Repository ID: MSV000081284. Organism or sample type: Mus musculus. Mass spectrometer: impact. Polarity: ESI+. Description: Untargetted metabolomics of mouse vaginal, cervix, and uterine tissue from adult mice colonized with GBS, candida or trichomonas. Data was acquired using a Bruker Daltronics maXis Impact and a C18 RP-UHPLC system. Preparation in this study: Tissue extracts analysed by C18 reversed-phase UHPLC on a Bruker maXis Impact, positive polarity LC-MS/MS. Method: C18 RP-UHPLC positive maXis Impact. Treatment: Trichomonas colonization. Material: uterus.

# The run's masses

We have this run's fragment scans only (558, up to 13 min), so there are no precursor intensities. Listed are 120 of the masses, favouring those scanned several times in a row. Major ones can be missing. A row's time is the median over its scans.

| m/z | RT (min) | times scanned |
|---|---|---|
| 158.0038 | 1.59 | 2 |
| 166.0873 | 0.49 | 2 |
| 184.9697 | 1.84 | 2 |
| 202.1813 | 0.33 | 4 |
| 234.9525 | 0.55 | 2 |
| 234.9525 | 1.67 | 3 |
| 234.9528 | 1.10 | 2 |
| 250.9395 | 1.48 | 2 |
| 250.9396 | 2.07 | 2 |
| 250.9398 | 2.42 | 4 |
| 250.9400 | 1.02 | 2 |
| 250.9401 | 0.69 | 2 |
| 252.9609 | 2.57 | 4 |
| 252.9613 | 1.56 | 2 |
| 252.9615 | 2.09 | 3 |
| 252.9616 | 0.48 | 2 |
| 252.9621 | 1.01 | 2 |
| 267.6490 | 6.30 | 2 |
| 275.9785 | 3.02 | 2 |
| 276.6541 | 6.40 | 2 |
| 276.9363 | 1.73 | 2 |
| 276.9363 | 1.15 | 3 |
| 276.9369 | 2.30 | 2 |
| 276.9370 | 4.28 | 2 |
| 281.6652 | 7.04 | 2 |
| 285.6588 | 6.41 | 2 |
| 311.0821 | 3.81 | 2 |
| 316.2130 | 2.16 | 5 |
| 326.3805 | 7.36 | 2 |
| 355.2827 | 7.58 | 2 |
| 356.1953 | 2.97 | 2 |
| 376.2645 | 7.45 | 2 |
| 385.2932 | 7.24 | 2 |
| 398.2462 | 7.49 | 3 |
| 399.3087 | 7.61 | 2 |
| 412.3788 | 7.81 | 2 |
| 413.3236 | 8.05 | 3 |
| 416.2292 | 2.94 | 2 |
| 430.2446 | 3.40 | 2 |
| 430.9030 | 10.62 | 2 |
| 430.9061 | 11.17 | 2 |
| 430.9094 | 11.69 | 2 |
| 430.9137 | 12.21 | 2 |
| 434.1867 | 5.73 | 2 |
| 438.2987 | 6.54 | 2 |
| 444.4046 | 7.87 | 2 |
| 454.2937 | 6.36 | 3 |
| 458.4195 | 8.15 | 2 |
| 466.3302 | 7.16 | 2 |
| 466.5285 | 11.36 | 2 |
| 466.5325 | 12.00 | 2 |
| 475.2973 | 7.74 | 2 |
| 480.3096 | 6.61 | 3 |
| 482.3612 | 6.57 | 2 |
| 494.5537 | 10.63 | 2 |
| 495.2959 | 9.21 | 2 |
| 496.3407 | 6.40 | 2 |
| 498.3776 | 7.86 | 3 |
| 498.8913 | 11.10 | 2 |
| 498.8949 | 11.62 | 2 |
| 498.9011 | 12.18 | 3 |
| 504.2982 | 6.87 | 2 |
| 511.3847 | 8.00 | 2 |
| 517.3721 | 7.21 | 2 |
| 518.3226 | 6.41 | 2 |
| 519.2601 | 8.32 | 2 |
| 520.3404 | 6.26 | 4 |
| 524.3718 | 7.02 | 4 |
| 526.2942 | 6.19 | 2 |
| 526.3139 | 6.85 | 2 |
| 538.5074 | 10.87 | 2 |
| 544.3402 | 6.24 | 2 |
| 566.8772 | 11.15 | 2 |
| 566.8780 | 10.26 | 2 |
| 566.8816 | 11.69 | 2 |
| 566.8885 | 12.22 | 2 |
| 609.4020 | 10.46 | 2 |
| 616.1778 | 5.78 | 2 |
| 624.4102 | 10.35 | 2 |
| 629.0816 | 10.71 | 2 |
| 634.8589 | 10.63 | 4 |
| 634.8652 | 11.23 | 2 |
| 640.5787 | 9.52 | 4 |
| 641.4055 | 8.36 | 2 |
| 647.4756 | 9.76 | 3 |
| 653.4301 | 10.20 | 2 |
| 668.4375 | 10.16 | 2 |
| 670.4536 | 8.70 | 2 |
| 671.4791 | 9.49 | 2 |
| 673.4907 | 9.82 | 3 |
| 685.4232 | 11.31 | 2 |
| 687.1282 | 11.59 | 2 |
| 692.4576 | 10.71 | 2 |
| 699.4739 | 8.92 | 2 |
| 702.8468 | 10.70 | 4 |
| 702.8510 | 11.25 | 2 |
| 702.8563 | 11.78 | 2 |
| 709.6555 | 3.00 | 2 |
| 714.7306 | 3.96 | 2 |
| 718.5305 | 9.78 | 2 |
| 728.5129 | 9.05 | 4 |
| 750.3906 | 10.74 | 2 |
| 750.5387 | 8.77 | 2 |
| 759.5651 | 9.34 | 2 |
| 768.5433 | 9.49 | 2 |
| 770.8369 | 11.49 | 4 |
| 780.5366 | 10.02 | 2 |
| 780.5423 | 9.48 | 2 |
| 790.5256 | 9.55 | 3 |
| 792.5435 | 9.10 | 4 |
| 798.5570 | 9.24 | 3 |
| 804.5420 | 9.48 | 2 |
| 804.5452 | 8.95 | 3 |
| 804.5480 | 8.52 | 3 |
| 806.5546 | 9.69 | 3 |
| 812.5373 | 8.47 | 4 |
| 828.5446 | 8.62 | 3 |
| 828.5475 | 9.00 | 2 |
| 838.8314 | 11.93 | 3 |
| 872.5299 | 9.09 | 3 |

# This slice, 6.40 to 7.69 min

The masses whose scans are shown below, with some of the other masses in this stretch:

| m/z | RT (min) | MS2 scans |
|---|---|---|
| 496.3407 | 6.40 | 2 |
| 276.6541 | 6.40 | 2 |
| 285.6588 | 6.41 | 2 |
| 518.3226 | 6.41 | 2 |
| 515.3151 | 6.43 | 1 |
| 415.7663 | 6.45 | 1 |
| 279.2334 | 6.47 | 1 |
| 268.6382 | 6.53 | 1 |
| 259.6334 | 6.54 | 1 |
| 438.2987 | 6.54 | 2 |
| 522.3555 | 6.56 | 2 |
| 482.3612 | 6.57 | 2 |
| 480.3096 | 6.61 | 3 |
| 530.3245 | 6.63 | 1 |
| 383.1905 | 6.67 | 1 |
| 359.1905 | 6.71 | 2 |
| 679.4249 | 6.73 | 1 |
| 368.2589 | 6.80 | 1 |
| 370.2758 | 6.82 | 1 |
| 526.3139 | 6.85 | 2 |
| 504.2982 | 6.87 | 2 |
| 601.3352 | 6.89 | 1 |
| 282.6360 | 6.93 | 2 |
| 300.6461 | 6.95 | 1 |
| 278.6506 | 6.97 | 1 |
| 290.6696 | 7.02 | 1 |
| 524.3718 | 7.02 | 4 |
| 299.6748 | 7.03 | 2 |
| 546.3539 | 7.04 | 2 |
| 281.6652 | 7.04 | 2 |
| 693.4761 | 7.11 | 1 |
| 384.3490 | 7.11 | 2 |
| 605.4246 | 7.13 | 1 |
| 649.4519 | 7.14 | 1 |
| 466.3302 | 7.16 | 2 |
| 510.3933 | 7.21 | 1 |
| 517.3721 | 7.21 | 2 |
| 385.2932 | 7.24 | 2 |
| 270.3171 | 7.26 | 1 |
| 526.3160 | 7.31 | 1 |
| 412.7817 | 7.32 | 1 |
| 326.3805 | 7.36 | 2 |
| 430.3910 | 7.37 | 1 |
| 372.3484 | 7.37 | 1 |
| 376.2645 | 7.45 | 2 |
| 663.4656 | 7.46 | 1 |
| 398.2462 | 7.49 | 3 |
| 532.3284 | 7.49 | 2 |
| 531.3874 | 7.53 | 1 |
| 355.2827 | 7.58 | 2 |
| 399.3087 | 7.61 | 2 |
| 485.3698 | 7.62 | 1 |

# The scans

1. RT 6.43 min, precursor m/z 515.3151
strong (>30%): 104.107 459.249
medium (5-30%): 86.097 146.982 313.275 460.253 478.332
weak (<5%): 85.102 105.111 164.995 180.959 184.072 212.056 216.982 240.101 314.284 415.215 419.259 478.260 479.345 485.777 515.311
Low-mass fragments fit 104.107 C5H14NO+, 86.097 C5H12N+. Commonly read as 104.107 (choline), though other structures fit.

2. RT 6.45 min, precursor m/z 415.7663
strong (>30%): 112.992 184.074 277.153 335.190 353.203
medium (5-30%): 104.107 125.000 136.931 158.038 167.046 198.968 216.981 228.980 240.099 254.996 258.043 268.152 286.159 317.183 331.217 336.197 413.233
Low-mass fragments fit 104.107 C5H14NO+. Commonly read as 104.107 (choline), though other structures fit.

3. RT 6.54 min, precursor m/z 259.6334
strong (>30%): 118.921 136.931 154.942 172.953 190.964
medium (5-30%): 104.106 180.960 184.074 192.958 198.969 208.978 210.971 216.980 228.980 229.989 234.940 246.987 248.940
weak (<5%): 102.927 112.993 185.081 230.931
Reads as inorganic or metal-containing ion. Confidence 0.80.

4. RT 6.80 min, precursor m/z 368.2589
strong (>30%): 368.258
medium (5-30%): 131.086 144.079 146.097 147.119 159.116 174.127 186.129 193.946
Best ion formula, uncertain: C24H34NO2+. This scan alone may not settle the call.

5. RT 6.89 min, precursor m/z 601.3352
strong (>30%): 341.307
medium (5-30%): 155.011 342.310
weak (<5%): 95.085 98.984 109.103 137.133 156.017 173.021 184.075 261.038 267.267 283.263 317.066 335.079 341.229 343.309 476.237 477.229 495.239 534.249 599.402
Probably LPI 18:0, C27H53O12P, as [M+H]+. Confidence 0.77.
Annotated peaks:
155.011 = C3H8O5P+
261.038 = C6H14O9P+
283.263 = C18H35O2+
341.307 = C21H41O3+

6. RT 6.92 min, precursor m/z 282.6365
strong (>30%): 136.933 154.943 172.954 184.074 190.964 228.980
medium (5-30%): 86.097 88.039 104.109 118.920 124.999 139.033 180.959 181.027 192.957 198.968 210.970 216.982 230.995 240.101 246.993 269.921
Reads as inorganic or metal-containing ion. Confidence 0.80.

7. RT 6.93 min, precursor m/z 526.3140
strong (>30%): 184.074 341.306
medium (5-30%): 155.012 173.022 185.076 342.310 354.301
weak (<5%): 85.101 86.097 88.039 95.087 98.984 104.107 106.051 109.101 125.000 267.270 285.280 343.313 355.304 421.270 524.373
A weak lead: LPS 18:0, C24H48NO9P, [M+H]+. Confidence 0.58.
Annotated peaks:
98.984 = H4O4P+
125.000 = C2H6O4P+
155.012 = C3H8O5P+
173.022 = C3H10O6P+
184.074 = C5H15NO4P+
341.306 = C21H41O3+
354.301 = C21H40NO3+

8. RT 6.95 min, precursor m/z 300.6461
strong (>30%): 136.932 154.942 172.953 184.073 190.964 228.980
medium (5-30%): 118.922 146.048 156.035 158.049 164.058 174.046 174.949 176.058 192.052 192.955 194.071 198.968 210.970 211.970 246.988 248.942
Reads as inorganic or metal-containing ion. Confidence 0.80.

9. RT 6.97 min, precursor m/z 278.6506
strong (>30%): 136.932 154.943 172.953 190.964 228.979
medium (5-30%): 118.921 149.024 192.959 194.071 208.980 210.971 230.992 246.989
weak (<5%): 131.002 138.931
Reads as inorganic or metal-containing ion. Confidence 0.80.

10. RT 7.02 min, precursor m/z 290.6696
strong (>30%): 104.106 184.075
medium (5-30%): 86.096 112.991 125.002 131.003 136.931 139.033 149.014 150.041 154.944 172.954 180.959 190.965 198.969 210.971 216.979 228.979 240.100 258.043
Low-mass fragments fit 86.096 C5H12N+.

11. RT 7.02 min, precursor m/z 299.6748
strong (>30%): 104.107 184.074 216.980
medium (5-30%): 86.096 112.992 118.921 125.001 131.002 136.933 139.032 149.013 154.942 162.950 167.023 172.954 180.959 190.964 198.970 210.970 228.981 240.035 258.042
Low-mass fragments fit 86.096 C5H12N+.

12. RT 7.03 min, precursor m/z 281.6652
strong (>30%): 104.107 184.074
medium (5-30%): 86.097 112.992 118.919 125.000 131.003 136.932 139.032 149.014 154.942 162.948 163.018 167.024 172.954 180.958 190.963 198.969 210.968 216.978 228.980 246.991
Unknown.

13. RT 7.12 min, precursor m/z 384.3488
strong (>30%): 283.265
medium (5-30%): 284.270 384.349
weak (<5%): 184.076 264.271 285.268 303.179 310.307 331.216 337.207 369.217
Best ion formula, uncertain: C23H46NO3+. Confidence 0.85.
Annotated peaks:
283.265 = C18H35O2+
384.349 = C23H46NO3+ (precursor)

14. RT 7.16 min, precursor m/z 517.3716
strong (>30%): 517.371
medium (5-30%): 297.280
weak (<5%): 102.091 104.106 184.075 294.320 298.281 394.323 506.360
Best ion formula, uncertain: C26H54NaO8+. This ion alone may not settle the call. Confidence 0.71.
Annotated peaks:
297.280 = C19H37O2+
517.371 = C26H54NaO8+ (precursor)

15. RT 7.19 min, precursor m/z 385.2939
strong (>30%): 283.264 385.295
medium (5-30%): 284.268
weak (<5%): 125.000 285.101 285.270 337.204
Candidate ion formulas, none certain: C22H41O5+, score 0.09.

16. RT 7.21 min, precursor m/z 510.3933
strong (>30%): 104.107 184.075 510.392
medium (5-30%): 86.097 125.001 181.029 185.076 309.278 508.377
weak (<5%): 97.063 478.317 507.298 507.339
Probably LPC O-18:0, C26H56NO6P, as [M+H]+. Confidence 0.75.
Annotated peaks:
86.097 = C5H12N+
104.107 = C5H14NO+
125.001 = C2H6O4P+
184.075 = C5H15NO4P+
510.392 = C26H57NO6P+ (precursor)

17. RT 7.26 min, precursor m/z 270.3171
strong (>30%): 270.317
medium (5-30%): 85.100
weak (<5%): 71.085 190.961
Best ion formula, uncertain: C18H40N+. This scan alone may not settle the call.

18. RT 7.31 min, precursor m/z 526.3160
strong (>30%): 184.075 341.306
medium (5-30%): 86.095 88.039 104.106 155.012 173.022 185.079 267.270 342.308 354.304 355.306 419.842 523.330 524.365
A weak lead: LPS 18:0, C24H48NO9P, [M+H]+. Confidence 0.57.
Annotated peaks:
88.039 = C3H6NO2+
155.012 = C3H8O5P+
173.022 = C3H10O6P+
184.075 = C5H15NO4P+
267.270 = C18H35O+
341.306 = C21H41O3+
354.304 = C21H40NO3+

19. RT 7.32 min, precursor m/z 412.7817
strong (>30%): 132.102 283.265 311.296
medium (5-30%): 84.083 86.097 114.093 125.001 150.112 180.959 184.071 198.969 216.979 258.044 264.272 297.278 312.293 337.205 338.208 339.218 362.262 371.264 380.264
Low-mass fragments fit 150.112 C6H16NO3+, 114.093 C6H12NO+, 86.097 C5H12N+.

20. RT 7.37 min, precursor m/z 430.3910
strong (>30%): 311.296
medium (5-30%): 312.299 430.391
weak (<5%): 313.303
Tentatively bis(2-hydroxyethyl)-methyl-(2-octadecanoyloxyethyl)azanium, CCCCCCCCCCCCCCCCCC(=O)OCC[N+](C)(CCO)CCO or a related isomer (C25H52NO4, [M]+). Confidence 0.62.
Annotated peaks:
311.296 = C20H39O2+
430.391 = C25H52NO4+ (precursor)

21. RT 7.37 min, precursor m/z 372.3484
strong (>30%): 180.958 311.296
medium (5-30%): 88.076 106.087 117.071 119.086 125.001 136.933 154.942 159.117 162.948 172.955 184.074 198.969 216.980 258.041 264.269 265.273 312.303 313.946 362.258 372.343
Ion C22H46NO3+, likely [M+H]+ of C22H45NO3; structure open. Confidence 0.80. Class: Fatty Acyls.
Possible structures for C22H45NO3 [M+H]+ (probability):
N,N-bis(2-hydroxyethyl)octadecanamide, CCCCCCCCCCCCCCCCCC(=O)N(CCO)CCO 0.23
2-(2-aminoethoxy)ethyl octadecanoate, CCCCCCCCCCCCCCCCCC(=O)OCCOCCN 0.05
other 0.72
Annotated peaks:
88.076 = C4H10NO+
106.087 = C4H12NO2+
117.071 = C9H9+
119.086 = C9H11+
159.117 = C12H15+
311.296 = C20H39O2+

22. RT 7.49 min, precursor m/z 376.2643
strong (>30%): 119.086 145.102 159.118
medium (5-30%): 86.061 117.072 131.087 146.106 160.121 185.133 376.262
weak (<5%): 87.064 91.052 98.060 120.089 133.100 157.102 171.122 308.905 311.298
Best ion formula, uncertain: C26H34NO+. Confidence 0.58.
Annotated peaks:
86.061 = C4H8NO+
119.086 = C9H11+
131.087 = C10H11+
145.102 = C11H13+
159.118 = C12H15+
185.133 = C14H17+
376.262 = C26H34NO+ (precursor)

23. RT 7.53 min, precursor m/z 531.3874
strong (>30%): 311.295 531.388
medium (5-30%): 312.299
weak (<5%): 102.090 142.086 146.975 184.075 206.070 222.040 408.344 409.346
Ion C27H56NaO8+, likely [M+Na]+ of C27H56O8; structure open. This ion alone may not settle the call. Confidence 0.70.
Annotated peaks:
311.295 = C20H39O2+
531.388 = C27H56NaO8+ (precursor)

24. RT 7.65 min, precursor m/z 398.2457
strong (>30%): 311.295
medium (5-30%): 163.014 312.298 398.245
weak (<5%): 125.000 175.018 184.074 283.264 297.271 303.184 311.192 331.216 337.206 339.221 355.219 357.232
The ion is C26H33NNaO+. This ion alone may not settle the call. Some main peaks are unassigned, so the spectrum may be mixed.

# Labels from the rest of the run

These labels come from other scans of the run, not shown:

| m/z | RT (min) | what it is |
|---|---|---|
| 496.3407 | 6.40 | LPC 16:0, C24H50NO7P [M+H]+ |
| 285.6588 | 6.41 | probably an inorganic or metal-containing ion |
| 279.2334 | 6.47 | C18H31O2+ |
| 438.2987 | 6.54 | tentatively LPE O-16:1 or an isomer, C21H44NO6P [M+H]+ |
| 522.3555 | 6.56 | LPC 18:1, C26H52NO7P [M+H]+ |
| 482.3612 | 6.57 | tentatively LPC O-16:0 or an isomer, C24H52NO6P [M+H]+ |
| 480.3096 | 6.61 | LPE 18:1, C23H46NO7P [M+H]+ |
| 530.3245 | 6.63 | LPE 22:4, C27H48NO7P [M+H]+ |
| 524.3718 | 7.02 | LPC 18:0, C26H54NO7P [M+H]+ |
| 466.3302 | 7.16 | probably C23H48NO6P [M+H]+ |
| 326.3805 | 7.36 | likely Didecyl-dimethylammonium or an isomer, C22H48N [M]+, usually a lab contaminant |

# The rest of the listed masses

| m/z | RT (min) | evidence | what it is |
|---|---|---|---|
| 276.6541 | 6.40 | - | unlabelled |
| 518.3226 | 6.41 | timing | probably [M+Na]+ of the molecule that gives 496.3407 (LPC 16:0) |
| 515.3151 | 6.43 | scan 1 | unlabelled |
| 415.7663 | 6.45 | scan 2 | unlabelled |
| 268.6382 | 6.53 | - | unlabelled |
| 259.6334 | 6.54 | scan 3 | probably an inorganic or metal-containing ion |
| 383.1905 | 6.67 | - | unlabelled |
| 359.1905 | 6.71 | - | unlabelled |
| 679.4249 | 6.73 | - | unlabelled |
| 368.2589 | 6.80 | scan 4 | tentatively C24H34NO2+ |
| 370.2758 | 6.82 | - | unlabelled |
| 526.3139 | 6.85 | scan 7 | tentatively LPS 18:0, C24H48NO9P [M+H]+ |
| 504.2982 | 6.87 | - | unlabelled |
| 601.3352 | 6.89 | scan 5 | likely LPI 18:0, C27H53O12P [M+H]+ |
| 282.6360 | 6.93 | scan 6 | probably an inorganic or metal-containing ion |
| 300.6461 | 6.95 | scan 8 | probably an inorganic or metal-containing ion |
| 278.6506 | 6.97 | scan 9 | probably an inorganic or metal-containing ion |
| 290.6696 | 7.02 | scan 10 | unlabelled |
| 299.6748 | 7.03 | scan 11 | unlabelled |
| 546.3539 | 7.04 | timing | probably [M+Na]+ of the molecule that gives 524.3718 (LPC 18:0) |
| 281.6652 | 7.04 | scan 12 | unlabelled |
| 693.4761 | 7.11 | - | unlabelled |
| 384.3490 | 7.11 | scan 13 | tentatively C23H46NO3+ |
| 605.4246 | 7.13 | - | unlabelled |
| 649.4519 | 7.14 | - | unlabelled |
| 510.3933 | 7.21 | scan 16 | likely LPC O-18:0, C26H56NO6P [M+H]+ |
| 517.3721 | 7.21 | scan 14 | tentatively C26H54NaO8+ |
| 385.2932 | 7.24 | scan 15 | unlabelled |
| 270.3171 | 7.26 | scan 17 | tentatively C18H40N+ |
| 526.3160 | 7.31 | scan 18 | tentatively LPS 18:0, C24H48NO9P [M+H]+ |
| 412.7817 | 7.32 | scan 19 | unlabelled |
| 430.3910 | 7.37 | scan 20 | tentatively bis(2-hydroxyethyl)-methyl-(2-octadecanoyloxyethyl)azanium or an isomer, C25H52NO4 [M]+, usually a lab contaminant |
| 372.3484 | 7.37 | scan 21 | probably C22H45NO3 [M+H]+ |
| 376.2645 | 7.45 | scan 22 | tentatively C26H34NO+ |
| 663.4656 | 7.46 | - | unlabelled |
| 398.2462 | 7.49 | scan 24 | probably C26H33NNaO+ (the spectrum may be mixed) |
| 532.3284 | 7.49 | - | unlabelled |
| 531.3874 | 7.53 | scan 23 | probably C27H56O8 [M+Na]+ |
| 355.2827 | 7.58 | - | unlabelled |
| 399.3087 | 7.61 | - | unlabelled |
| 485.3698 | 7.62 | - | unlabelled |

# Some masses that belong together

- At 6.40 min, 2 masses probably come from one molecule, LPC 16:0 (C24H50NO7P): 496.3407 [M+H]+ and 518.3226 [M+Na]+.
- At 7.02 min, 2 masses probably come from one molecule, LPC 18:0 (C26H54NO7P): 524.3718 [M+H]+ and 546.3539 [M+Na]+.